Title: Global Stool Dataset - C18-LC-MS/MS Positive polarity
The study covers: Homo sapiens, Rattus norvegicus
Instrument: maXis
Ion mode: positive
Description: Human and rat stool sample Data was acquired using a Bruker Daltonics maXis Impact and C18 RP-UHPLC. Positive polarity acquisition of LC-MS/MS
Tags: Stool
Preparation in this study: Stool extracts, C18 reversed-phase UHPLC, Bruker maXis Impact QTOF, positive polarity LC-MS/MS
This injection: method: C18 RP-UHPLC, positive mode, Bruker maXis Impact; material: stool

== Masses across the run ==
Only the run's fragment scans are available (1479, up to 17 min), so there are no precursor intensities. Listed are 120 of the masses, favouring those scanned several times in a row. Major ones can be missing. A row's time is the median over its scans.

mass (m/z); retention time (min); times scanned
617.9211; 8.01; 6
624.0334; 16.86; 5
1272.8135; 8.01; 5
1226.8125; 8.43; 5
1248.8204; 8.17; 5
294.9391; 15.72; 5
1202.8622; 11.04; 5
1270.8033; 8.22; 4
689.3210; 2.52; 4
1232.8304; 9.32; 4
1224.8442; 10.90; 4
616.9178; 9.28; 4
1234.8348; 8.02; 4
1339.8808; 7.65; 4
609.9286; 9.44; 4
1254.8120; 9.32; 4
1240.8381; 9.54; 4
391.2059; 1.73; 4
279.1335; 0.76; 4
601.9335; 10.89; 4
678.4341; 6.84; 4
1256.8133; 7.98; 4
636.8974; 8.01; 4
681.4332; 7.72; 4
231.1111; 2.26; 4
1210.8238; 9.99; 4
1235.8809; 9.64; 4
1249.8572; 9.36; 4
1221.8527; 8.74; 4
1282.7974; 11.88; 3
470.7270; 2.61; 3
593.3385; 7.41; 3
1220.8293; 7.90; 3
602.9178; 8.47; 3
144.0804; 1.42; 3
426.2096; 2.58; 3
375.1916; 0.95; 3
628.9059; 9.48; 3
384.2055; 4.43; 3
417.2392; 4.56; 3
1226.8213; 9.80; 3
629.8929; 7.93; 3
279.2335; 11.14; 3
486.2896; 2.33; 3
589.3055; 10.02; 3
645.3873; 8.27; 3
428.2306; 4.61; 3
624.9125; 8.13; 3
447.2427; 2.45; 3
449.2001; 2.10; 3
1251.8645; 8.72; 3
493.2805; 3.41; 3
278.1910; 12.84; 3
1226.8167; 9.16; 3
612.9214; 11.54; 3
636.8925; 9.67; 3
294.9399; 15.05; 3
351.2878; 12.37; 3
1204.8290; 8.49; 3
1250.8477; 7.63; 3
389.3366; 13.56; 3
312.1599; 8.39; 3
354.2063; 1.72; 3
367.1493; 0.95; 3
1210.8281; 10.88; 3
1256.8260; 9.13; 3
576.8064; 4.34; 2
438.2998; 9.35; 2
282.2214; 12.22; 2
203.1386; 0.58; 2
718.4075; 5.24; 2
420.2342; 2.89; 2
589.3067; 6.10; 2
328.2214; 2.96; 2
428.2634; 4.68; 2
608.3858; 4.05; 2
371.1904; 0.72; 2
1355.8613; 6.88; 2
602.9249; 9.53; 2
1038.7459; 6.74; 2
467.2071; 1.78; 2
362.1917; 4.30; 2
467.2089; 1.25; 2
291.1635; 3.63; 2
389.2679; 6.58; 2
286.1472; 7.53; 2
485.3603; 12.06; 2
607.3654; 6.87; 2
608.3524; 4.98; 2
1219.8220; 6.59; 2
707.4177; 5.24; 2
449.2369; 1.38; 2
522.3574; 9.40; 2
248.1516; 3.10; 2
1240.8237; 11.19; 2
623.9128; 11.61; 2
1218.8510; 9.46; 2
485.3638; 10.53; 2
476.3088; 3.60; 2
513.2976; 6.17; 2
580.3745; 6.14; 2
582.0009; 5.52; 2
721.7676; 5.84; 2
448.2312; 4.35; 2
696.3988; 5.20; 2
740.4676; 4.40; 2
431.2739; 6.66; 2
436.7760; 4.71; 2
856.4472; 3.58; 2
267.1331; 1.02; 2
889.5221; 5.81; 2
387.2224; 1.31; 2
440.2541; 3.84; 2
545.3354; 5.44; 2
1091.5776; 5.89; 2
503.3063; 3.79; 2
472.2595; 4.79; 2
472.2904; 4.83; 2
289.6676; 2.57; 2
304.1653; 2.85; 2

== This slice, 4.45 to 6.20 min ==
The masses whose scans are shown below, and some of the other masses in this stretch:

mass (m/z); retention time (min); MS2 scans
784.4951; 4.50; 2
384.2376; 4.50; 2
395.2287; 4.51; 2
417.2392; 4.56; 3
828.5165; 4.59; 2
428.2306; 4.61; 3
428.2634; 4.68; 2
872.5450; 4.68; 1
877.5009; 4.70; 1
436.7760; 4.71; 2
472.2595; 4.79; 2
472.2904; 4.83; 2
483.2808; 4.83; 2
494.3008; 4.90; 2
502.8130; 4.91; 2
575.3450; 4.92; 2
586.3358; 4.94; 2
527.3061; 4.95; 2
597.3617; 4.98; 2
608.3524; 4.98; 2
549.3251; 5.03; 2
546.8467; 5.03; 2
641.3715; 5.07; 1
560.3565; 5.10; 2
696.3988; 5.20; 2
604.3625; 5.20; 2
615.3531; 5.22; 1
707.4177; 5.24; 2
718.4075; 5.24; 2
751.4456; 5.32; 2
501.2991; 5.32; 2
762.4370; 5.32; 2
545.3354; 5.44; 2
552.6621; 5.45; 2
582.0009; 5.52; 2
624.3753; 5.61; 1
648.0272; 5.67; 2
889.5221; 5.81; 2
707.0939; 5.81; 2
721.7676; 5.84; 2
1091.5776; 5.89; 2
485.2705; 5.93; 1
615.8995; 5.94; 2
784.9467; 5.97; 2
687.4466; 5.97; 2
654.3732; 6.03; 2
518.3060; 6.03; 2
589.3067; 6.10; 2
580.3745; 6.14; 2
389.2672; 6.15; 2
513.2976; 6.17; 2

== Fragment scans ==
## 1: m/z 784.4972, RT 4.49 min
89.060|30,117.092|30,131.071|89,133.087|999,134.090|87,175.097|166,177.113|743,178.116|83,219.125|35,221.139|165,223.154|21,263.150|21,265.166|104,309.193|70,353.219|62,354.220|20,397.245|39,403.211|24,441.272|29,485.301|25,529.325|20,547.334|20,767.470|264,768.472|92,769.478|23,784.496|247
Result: [M+NH4]+ of C34H70O18; best candidate, uncertain: HO-PEG17-OH, OCCOCCOCCOCCOCCOCCOCCOCCOCCOCCOCCOCCOCCOCCOCCOCCOCCO. This scan alone may not settle the call. Estimated probability 0.64.
Fragment ions:
- 784.496 = C34H74NO18+ (precursor)
- 767.470 = C34H71O18+ (loss of NH3)
- 353.219 = C16H33O8+
- 265.166 = C12H25O6+
- 221.139 = C10H21O5+
- 177.113 = C8H17O4+
- 175.097 = C8H15O4+
- 133.087 = C6H13O3+
- 131.071 = C6H11O3+
Ranked candidates for C34H70O18 [M+NH4]+:
- HO-PEG17-OH, OCCOCCOCCOCCOCCOCCOCCOCCOCCOCCOCCOCCOCCOCCOCCOCCOCCO (0.64)
- something else (0.36)

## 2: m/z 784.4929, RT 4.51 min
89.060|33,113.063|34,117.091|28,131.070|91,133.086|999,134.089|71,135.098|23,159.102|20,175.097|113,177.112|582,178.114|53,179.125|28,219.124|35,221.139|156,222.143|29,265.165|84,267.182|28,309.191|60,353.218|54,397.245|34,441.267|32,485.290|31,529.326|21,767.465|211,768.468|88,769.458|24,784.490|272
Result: Likely HO-PEG17-OH, OCCOCCOCCOCCOCCOCCOCCOCCOCCOCCOCCOCCOCCOCCOCCOCCOCCO or a close isomer (C34H70O18, [M+NH4]+). Estimated probability 0.74. Class: Organooxygen compounds.
Fragment ions:
- 784.490 = C34H74NO18+ (precursor)
- 767.465 = C34H71O18+ (loss of NH3)
- 353.218 = C16H33O8+
- 309.191 = C14H29O7+
- 265.165 = C12H25O6+
- 221.139 = C10H21O5+
- 177.112 = C8H17O4+
- 175.097 = C8H15O4+
- 133.086 = C6H13O3+
- 131.070 = C6H11O3+
Ranked candidates for C34H70O18 [M+NH4]+:
- HO-PEG17-OH, OCCOCCOCCOCCOCCOCCOCCOCCOCCOCCOCCOCCOCCOCCOCCOCCOCCO (0.35)
- something else (0.65)

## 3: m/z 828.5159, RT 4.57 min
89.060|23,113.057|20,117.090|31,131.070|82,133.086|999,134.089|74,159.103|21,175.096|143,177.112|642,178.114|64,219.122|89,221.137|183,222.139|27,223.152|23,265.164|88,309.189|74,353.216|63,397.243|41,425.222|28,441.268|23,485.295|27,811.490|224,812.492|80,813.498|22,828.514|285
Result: Likely formula C36H74O19 ([M+NH4]+, ion C36H78NO19+). Estimated probability 0.70.
Fragment ions:
- 828.514 = C36H78NO19+ (precursor)
- 811.490 = C36H75O19+ (loss of NH3)
- 397.243 = C18H37O9+
- 353.216 = C16H33O8+
- 309.189 = C14H29O7+
- 265.164 = C12H25O6+
- 221.137 = C10H21O5+
- 219.122 = C10H19O5+
- 177.112 = C8H17O4+
- 175.096 = C8H15O4+
- 133.086 = C6H13O3+
- 131.070 = C6H11O3+

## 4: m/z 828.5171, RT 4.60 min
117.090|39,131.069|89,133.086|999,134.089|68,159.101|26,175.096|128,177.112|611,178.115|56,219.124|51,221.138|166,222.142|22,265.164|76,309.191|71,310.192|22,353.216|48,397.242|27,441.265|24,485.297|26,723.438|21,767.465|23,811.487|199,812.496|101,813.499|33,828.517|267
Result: [M+NH4]+ of C36H74O19; best candidate, uncertain: OCCOCCOCCOCCOCCOCCOCCOCCOCCOCCOCCOCCOCCOCCOCCOCCOCCOCCO. Estimated probability 0.61. Class: Organooxygen compounds.
Fragment ions:
- 828.517 = C36H78NO19+ (precursor)
- 811.487 = C36H75O19+ (loss of NH3)
- 353.216 = C16H33O8+
- 309.191 = C14H29O7+
- 265.164 = C12H25O6+
- 221.138 = C10H21O5+
- 219.124 = C10H19O5+
- 177.112 = C8H17O4+
- 175.096 = C8H15O4+
- 133.086 = C6H13O3+
- 131.069 = C6H11O3+
Ranked candidates for C36H74O19 [M+NH4]+:
- OCCOCCOCCOCCOCCOCCOCCOCCOCCOCCOCCOCCOCCOCCOCCOCCOCCOCCO (0.61)
- something else (0.39)

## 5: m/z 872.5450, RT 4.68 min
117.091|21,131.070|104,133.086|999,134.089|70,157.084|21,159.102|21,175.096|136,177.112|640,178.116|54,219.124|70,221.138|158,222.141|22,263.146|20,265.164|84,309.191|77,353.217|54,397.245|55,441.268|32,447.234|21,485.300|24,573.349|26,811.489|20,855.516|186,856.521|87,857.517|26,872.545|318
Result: Likely formula C38H78O20 ([M+NH4]+, ion C38H82NO20+). Estimated probability 0.84. Class: Organooxygen compounds.
Fragment ions:
- 872.545 = C38H82NO20+ (precursor)
- 855.516 = C38H79O20+ (loss of NH3)
- 397.245 = C18H37O9+
- 353.217 = C16H33O8+
- 309.191 = C14H29O7+
- 265.164 = C12H25O6+
- 221.138 = C10H21O5+
- 219.124 = C10H19O5+
- 177.112 = C8H17O4+
- 175.096 = C8H15O4+
- 133.086 = C6H13O3+
- 131.070 = C6H11O3+
Ranked candidates for C38H78O20 [M+NH4]+:
- OCCOCCOCCOCCOCCOCCOCCOCCOCCOCCOCCOCCOCCOCCOCCOCCOCCOCCOCCO (0.47)
- something else (0.53)

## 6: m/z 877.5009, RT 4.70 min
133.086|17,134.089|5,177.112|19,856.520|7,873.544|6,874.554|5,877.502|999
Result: Comes out with scan 5, and together they fit one molecule, C38H78O20, as [M+NH4]+ there and [M+Na]+ here. [M+Na]+ of C38H78O20; best candidate, uncertain: OCCOCCOCCOCCOCCOCCOCCOCCOCCOCCOCCOCCOCCOCCOCCOCCOCCOCCOCCO. Estimated probability 0.64. Class: Organooxygen compounds. This ion alone may not settle the call.
Fragment ions:
- 877.502 = C38H78NaO20+ (precursor)
- 177.112 = C8H17O4+
- 133.086 = C6H13O3+

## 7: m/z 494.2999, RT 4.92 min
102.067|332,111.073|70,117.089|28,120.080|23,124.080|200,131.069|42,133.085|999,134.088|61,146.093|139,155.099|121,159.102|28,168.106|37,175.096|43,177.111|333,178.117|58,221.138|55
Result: Best ion formula, uncertain: C27H44NO5S+. This scan alone may not settle the call. Estimated probability 0.52.
Fragment ions:
- 175.096 = C8H15O4+
- 131.069 = C6H11O3+

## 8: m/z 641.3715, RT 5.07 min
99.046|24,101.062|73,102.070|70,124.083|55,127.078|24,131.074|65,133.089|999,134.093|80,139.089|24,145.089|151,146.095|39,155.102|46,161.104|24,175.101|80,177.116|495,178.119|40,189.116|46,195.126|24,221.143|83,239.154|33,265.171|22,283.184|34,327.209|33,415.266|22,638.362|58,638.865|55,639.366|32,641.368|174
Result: Best ion formula, uncertain: C35H54NaO9+. This ion alone may not settle the call. Some main peaks are unassigned, so the spectrum may be mixed.

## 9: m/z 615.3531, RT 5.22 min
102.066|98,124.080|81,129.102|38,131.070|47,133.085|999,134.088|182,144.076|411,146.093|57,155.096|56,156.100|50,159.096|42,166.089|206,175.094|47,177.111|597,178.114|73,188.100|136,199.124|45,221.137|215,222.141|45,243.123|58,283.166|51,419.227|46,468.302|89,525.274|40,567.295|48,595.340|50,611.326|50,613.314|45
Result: Best ion formula, uncertain: C33H52NaO9+. This ion alone may not settle the call. Estimated probability 0.73.
Fragment ions:
- 131.070 = C6H11O3+

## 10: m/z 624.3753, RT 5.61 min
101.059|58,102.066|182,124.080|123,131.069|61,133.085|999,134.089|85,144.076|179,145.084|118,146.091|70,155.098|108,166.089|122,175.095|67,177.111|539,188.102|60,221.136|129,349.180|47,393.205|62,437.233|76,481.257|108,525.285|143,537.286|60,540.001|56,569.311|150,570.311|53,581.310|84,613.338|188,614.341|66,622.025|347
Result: Best ion formula, uncertain: C32H51N5NaO6+. This ion alone may not settle the call. Estimated probability 0.73.
Fragment ions:
- 146.091 = C5H12N3O2+
- 102.066 = C3H8N3O+
- 101.059 = C5H9O2+

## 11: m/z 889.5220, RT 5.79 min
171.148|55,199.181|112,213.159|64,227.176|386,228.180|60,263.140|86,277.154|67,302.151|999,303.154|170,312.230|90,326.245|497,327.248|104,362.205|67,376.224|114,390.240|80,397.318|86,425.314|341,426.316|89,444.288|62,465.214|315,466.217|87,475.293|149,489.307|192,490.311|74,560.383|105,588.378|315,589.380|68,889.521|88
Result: Tentatively CC(C)CC(N)C(=O)NC(CC(C)C)C(=O)NC(C(=O)NC(C(=O)NC(Cc1ccc(O)cc1)C(=O)N1CCCC1C(=O)NC(Cc1c[nH]c2ccccc12)C(=O)O)C(C)C)C(C)C or a related isomer (C47H68N8O9, [M+H]+). Estimated probability 0.67. Class: Polypeptides.
Fragment ions:
- 889.521 = C47H69N8O9+ (precursor)
- 263.140 = C14H19N2O3+
- 227.176 = C12H23N2O2+
- 199.181 = C11H23N2O+

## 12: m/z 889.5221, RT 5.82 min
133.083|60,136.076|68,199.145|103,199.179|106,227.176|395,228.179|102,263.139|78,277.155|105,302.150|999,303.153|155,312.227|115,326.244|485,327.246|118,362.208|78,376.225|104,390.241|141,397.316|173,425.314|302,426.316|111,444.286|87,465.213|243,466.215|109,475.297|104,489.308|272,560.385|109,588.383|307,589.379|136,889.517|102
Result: Tentatively CC(C)CC(N)C(=O)NC(CC(C)C)C(=O)NC(C(=O)NC(C(=O)NC(Cc1ccc(O)cc1)C(=O)N1CCCC1C(=O)NC(Cc1c[nH]c2ccccc12)C(=O)O)C(C)C)C(C)C or a related isomer (C47H68N8O9, [M+H]+). Estimated probability 0.67. Class: Polypeptides.
Fragment ions:
- 889.517 = C47H69N8O9+ (precursor)
- 302.150 = C16H20N3O3+
- 227.176 = C12H23N2O2+
- 199.179 = C11H23N2O+
- 199.145 = C10H19N2O2+
- 136.076 = C8H10NO+

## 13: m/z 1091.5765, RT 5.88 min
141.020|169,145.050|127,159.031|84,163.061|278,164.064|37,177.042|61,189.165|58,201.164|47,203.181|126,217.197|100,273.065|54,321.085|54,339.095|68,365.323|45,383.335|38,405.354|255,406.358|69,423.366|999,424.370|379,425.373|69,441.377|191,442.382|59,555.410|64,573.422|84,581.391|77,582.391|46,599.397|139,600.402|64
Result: Likely formula C53H86O23 ([M+H]+, ion C53H87O23+). Estimated probability 0.98.
Fragment ions:
- 441.377 = C30H49O2+
- 423.366 = C30H47O+
- 365.323 = C27H41+
- 339.095 = C12H19O11+
- 217.197 = C16H25+
- 203.181 = C15H23+
- 201.164 = C15H21+
- 189.165 = C14H21+
- 163.061 = C6H11O5+
- 145.050 = C6H9O4+
- 141.020 = C6H5O4+
Ranked candidates for C53H86O23 [M+H]+:
- CC1(C)CC(OC2OCC(O)C(O)C2O)C2(C)CCC3(C)C(=CCC4C5(C)CCC(OC6OC(C(=O)O)C(O)C(O)C6OC6OC(CO)C(O)C(O)C6OC6OC(CO)C(O)C(O)C6O)C(C)(CO)C5CCC43C)C2C1 (in silico) (0.09)
- CC1(C)CC2C3=CCC4C5(C)CCC(OC6OC(C(=O)O)C(O)C(O)C6OC6OC(CO)C(O)C(O)C6OC6OC(CO)C(O)C(O)C6O)C(C)(CO)C5CCC4(C)C3(C)CCC2(C)CC1OC1OCC(O)C(O)C1O (0.08)
- something else (0.83)

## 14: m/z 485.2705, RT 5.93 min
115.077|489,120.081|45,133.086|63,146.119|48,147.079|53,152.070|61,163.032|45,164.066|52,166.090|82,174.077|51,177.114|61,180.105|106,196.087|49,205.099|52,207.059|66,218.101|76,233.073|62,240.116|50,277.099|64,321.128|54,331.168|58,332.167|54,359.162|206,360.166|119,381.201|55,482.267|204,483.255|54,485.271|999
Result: Best ion formula, uncertain: C27H42NaO4S+. This ion alone may not settle the call. Estimated probability 0.64.
Fragment ions:
- 485.271 = C27H42NaO4S+ (precursor)
- 381.201 = C22H30NaO4+ (loss of C5H12S)
- 359.162 = C19H28NaO3S+ (loss of C8H14O)
- 331.168 = C18H28NaO2S+ (loss of C9H14O2)
- 115.077 = C6H11O2+

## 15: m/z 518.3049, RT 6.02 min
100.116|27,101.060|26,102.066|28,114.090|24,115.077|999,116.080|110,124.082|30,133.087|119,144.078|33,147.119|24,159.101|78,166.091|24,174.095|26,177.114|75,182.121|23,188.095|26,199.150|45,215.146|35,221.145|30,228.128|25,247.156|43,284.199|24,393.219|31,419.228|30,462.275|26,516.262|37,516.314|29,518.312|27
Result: Tentatively Ser-CA, CC(CCC(=O)NC(CO)C(=O)O)C1CCC2C3C(O)CC4CC(O)CCC4(C)C3CC(O)C12C or a related isomer (C27H45NO7, [M+Na]+). This ion alone may not settle the call. Estimated probability 0.51.
Fragment ions:
- 518.312 = C27H45NNaO7+ (precursor)
- 247.156 = C12H23O5+
- 199.150 = C15H19+
- 159.101 = C8H15O3+
- 115.077 = C6H11O2+

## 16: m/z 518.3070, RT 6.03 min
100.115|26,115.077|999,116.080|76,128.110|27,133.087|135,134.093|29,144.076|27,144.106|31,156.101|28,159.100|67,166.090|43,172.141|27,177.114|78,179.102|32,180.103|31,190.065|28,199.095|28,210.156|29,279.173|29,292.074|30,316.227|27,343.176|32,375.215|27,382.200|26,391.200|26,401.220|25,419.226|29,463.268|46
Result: Best ion formula, uncertain: C27H45NNaO7+. This ion alone may not settle the call. Some main peaks are unassigned, so the spectrum may be mixed.

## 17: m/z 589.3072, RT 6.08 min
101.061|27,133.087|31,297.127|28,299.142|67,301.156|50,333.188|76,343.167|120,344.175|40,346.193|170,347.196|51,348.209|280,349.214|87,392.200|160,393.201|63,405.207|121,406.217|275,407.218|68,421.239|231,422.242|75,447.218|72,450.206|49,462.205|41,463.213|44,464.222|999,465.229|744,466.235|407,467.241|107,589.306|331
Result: Likely formula C33H40N4O6 ([M+H]+, ion C33H41N4O6+). Estimated probability 0.74. Class: Tetrapyrroles and derivatives. This scan alone may not settle the call.
Fragment ions:
- 589.306 = C33H41N4O6+ (precursor)
- 465.229 = C28H33O6+ (loss of C5H8N4)
- 463.213 = C28H31O6+ (loss of C5H10N4)
- 447.218 = C28H31O5+ (loss of C5H10N4O)
- 405.207 = C26H29O4+ (loss of C7H12N4O2)
- 344.175 = C22H22N3O+
- 333.188 = C23H25O2+
Ranked candidates for C33H40N4O6 [M+H]+:
- CCC1=C(C)C(C=c2[nH]c(=Cc3[nH]c(CC4NC(=O)C(C)=C4CC)c(C)c3CCC(=O)O)c(CCC(=O)O)c2C)=NC1=O (0.38)
- something else (0.62)

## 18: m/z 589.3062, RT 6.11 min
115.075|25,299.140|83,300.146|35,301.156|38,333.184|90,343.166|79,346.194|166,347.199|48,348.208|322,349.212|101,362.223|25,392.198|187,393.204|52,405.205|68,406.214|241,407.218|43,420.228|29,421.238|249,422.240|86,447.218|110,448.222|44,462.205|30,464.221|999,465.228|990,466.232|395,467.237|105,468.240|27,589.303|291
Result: Best ion formula, uncertain: C33H41N4O6+. This scan alone may not settle the call. Estimated probability 0.81.
Fragment ions:
- 589.303 = C33H41N4O6+ (precursor)
- 465.228 = C28H33O6+ (loss of C5H8N4)
- 348.208 = C22H26N3O+
Ranked candidates for C33H40N4O6 [M+H]+:
- CCC1=C(C)C(C=c2[nH]c(=Cc3[nH]c(CC4NC(=O)C(C)=C4CC)c(C)c3CCC(=O)O)c(CCC(=O)O)c2C)=NC1=O (0.34)
- something else (0.66)

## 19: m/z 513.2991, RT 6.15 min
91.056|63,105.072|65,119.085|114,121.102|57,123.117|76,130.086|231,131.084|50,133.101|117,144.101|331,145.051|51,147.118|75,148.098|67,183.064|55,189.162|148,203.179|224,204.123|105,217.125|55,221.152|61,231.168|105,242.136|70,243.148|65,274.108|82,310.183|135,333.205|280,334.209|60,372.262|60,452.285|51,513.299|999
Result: Best ion formula, uncertain: C29H46KO5+. This ion alone may not settle the call. Estimated probability 0.57.
Fragment ions:
- 513.299 = C29H46KO5+ (precursor)
- 333.205 = C20H29O4+ (loss of C9H17KO)
- 243.148 = C15H24K+
- 221.152 = C14H21O2+
- 203.179 = C15H23+
- 189.162 = C14H21+
- 183.064 = C9H11O4+
- 147.118 = C11H15+
- 145.051 = C6H9O4+
- 133.101 = C10H13+
- 131.084 = C10H11+
- 123.117 = C9H15+
- 121.102 = C9H13+
- 119.085 = C9H11+

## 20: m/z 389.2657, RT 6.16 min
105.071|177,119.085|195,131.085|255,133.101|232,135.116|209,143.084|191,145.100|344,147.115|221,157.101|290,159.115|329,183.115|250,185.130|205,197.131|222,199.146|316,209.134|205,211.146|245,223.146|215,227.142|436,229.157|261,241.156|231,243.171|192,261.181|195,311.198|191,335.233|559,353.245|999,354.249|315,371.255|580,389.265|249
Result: [M+H-H2O]+ of C24H38O5; best candidate, uncertain: 7-Ketodeoxycholic acid, CC(CCC(=O)O)C1CCC2C3C(=O)CC4CC(O)CCC4(C)C3CC(O)C12C. Estimated probability 0.55. Class: Steroids and steroid derivatives.
Fragment ions:
- 389.265 = C24H37O4+ (precursor)
- 371.255 = C24H35O3+ (loss of H2O)
- 353.245 = C24H33O2+ (loss of 2 H2O)
- 335.233 = C24H31O+ (loss of 3 H2O)
- 311.198 = C21H27O2+
- 229.157 = C16H21O+ (loss of C8H16O3)
- 227.142 = C16H19O+ (loss of C8H18O3)
- 211.146 = C16H19+ (loss of C8H18O4)
- 209.134 = C16H17+
- 199.146 = C15H19+ (loss of C9H18O4)
- 197.131 = C15H17+ (loss of C9H20O4)
- 185.130 = C14H17+
- 183.115 = C14H15+
- 159.115 = C12H15+
- 157.101 = C12H13+
- 147.115 = C11H15+
- 145.100 = C11H13+
- 143.084 = C11H11+
- 135.116 = C10H15+
- 133.101 = C10H13+
- 131.085 = C10H11+
- 119.085 = C9H11+
- 105.071 = C8H9+
Ranked candidates:
- 7-Ketodeoxycholic acid, CC(CCC(=O)O)C1CCC2C3C(=O)CC4CC(O)CCC4(C)C3CC(O)C12C as [M+H-H2O]+ (0.55)
- CC(CCC(=O)O)C1CCC2C3=CCC4CC(O)CCC4(C)C3=CC(O)C21C as [M+H]+ (0.04)
- something else (0.41)

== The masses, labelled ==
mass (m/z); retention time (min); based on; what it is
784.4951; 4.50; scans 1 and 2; likely HO-PEG17-OH or an isomer, C34H70O18 [M+NH4]+, usually a lab contaminant
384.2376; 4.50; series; probably an ethoxylated polymer, one of a series 44.026 Da apart in neutral mass
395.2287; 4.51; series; probably an ethoxylated polymer, one of a series 44.026 Da apart in neutral mass
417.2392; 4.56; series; probably an ethoxylated polymer, one of a series 44.026 Da apart in neutral mass
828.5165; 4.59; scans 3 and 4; tentatively OCCOCCOCCOCCOCCOCCOCCOCCOCCOCCOCCOCCOCCOCCOCCOCCOCCOCCO, C36H74O19 [M+NH4]+, usually a lab contaminant
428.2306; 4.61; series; probably an ethoxylated polymer, one of a series 44.026 Da apart in neutral mass
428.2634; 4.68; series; probably an ethoxylated polymer, one of a series 44.026 Da apart in neutral mass
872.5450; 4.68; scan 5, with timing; probably [M+NH4]+ of the molecule that gives 877.5009 (C38H78O20), usually a lab contaminant
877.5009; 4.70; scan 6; tentatively OCCOCCOCCOCCOCCOCCOCCOCCOCCOCCOCCOCCOCCOCCOCCOCCOCCOCCOCCO, C38H78O20 [M+Na]+, usually a lab contaminant
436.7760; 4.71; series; probably an ethoxylated polymer, one of a series 44.026 Da apart in neutral mass
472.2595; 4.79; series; probably an ethoxylated polymer, one of a series 44.026 Da apart in neutral mass
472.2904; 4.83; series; probably an ethoxylated polymer, one of a series 44.026 Da apart in neutral mass
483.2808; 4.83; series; probably an ethoxylated polymer, one of a series 44.026 Da apart in neutral mass
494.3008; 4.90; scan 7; tentatively C27H44NO5S+, in a PEG-type series, so probably a contaminant
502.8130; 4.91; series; probably an ethoxylated polymer, one of a series 44.026 Da apart in neutral mass
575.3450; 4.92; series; probably an ethoxylated polymer, one of a series 44.026 Da apart in neutral mass
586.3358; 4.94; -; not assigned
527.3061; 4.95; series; probably an ethoxylated polymer, one of a series 44.026 Da apart in neutral mass
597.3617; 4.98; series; probably an ethoxylated polymer, one of a series 44.026 Da apart in neutral mass
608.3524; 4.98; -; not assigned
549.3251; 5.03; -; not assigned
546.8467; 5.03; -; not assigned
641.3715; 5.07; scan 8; tentatively C35H54NaO9+ (the spectrum may be mixed)
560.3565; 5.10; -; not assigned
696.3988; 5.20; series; probably an ethoxylated polymer, one of a series 44.026 Da apart in neutral mass
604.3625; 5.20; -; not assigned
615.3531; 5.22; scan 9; tentatively C33H52NaO9+
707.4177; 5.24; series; probably an ethoxylated polymer, one of a series 44.026 Da apart in neutral mass
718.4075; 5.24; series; probably an ethoxylated polymer, one of a series 44.026 Da apart in neutral mass
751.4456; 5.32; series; probably an ethoxylated polymer, one of a series 44.026 Da apart in neutral mass
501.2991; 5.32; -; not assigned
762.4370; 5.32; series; probably an ethoxylated polymer, one of a series 44.026 Da apart in neutral mass
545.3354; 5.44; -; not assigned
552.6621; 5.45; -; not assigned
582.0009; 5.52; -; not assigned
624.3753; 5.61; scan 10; tentatively C32H51N5NaO6+
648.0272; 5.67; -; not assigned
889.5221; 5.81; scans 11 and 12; tentatively CC(C)CC(N)C(=O)NC(CC(C)C)C(=O)NC(C(=O)NC(C(=O)NC(Cc1ccc(O)cc1)C(=O)N1CCCC1C(=O)NC(Cc1c[nH]c2ccccc12)C(=O)O)C(C)C)C(C)C or an isomer, C47H68N8O9 [M+H]+
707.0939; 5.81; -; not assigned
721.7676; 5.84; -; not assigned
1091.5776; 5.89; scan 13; probably C53H86O23 [M+H]+
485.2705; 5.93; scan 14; tentatively C27H42NaO4S+
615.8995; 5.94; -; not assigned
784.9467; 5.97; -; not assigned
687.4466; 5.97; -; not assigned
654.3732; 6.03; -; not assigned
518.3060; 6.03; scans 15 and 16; tentatively Ser-CA or an isomer, C27H45NO7 [M+Na]+
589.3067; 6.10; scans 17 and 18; probably C33H40N4O6 [M+H]+
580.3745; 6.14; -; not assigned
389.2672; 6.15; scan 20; tentatively 7-Ketodeoxycholic acid, C24H38O5 [M+H-H2O]+
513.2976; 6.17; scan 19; tentatively C29H46KO5+

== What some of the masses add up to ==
- At 4.70 min, 2 masses probably come from one molecule, tentatively OCCOCCOCCOCCOCCOCCOCCOCCOCCOCCOCCOCCOCCOCCOCCOCCOCCOCCOCCO (C38H78O20), usually a lab contaminant: 877.5009 [M+Na]+ and 872.5450 [M+NH4]+.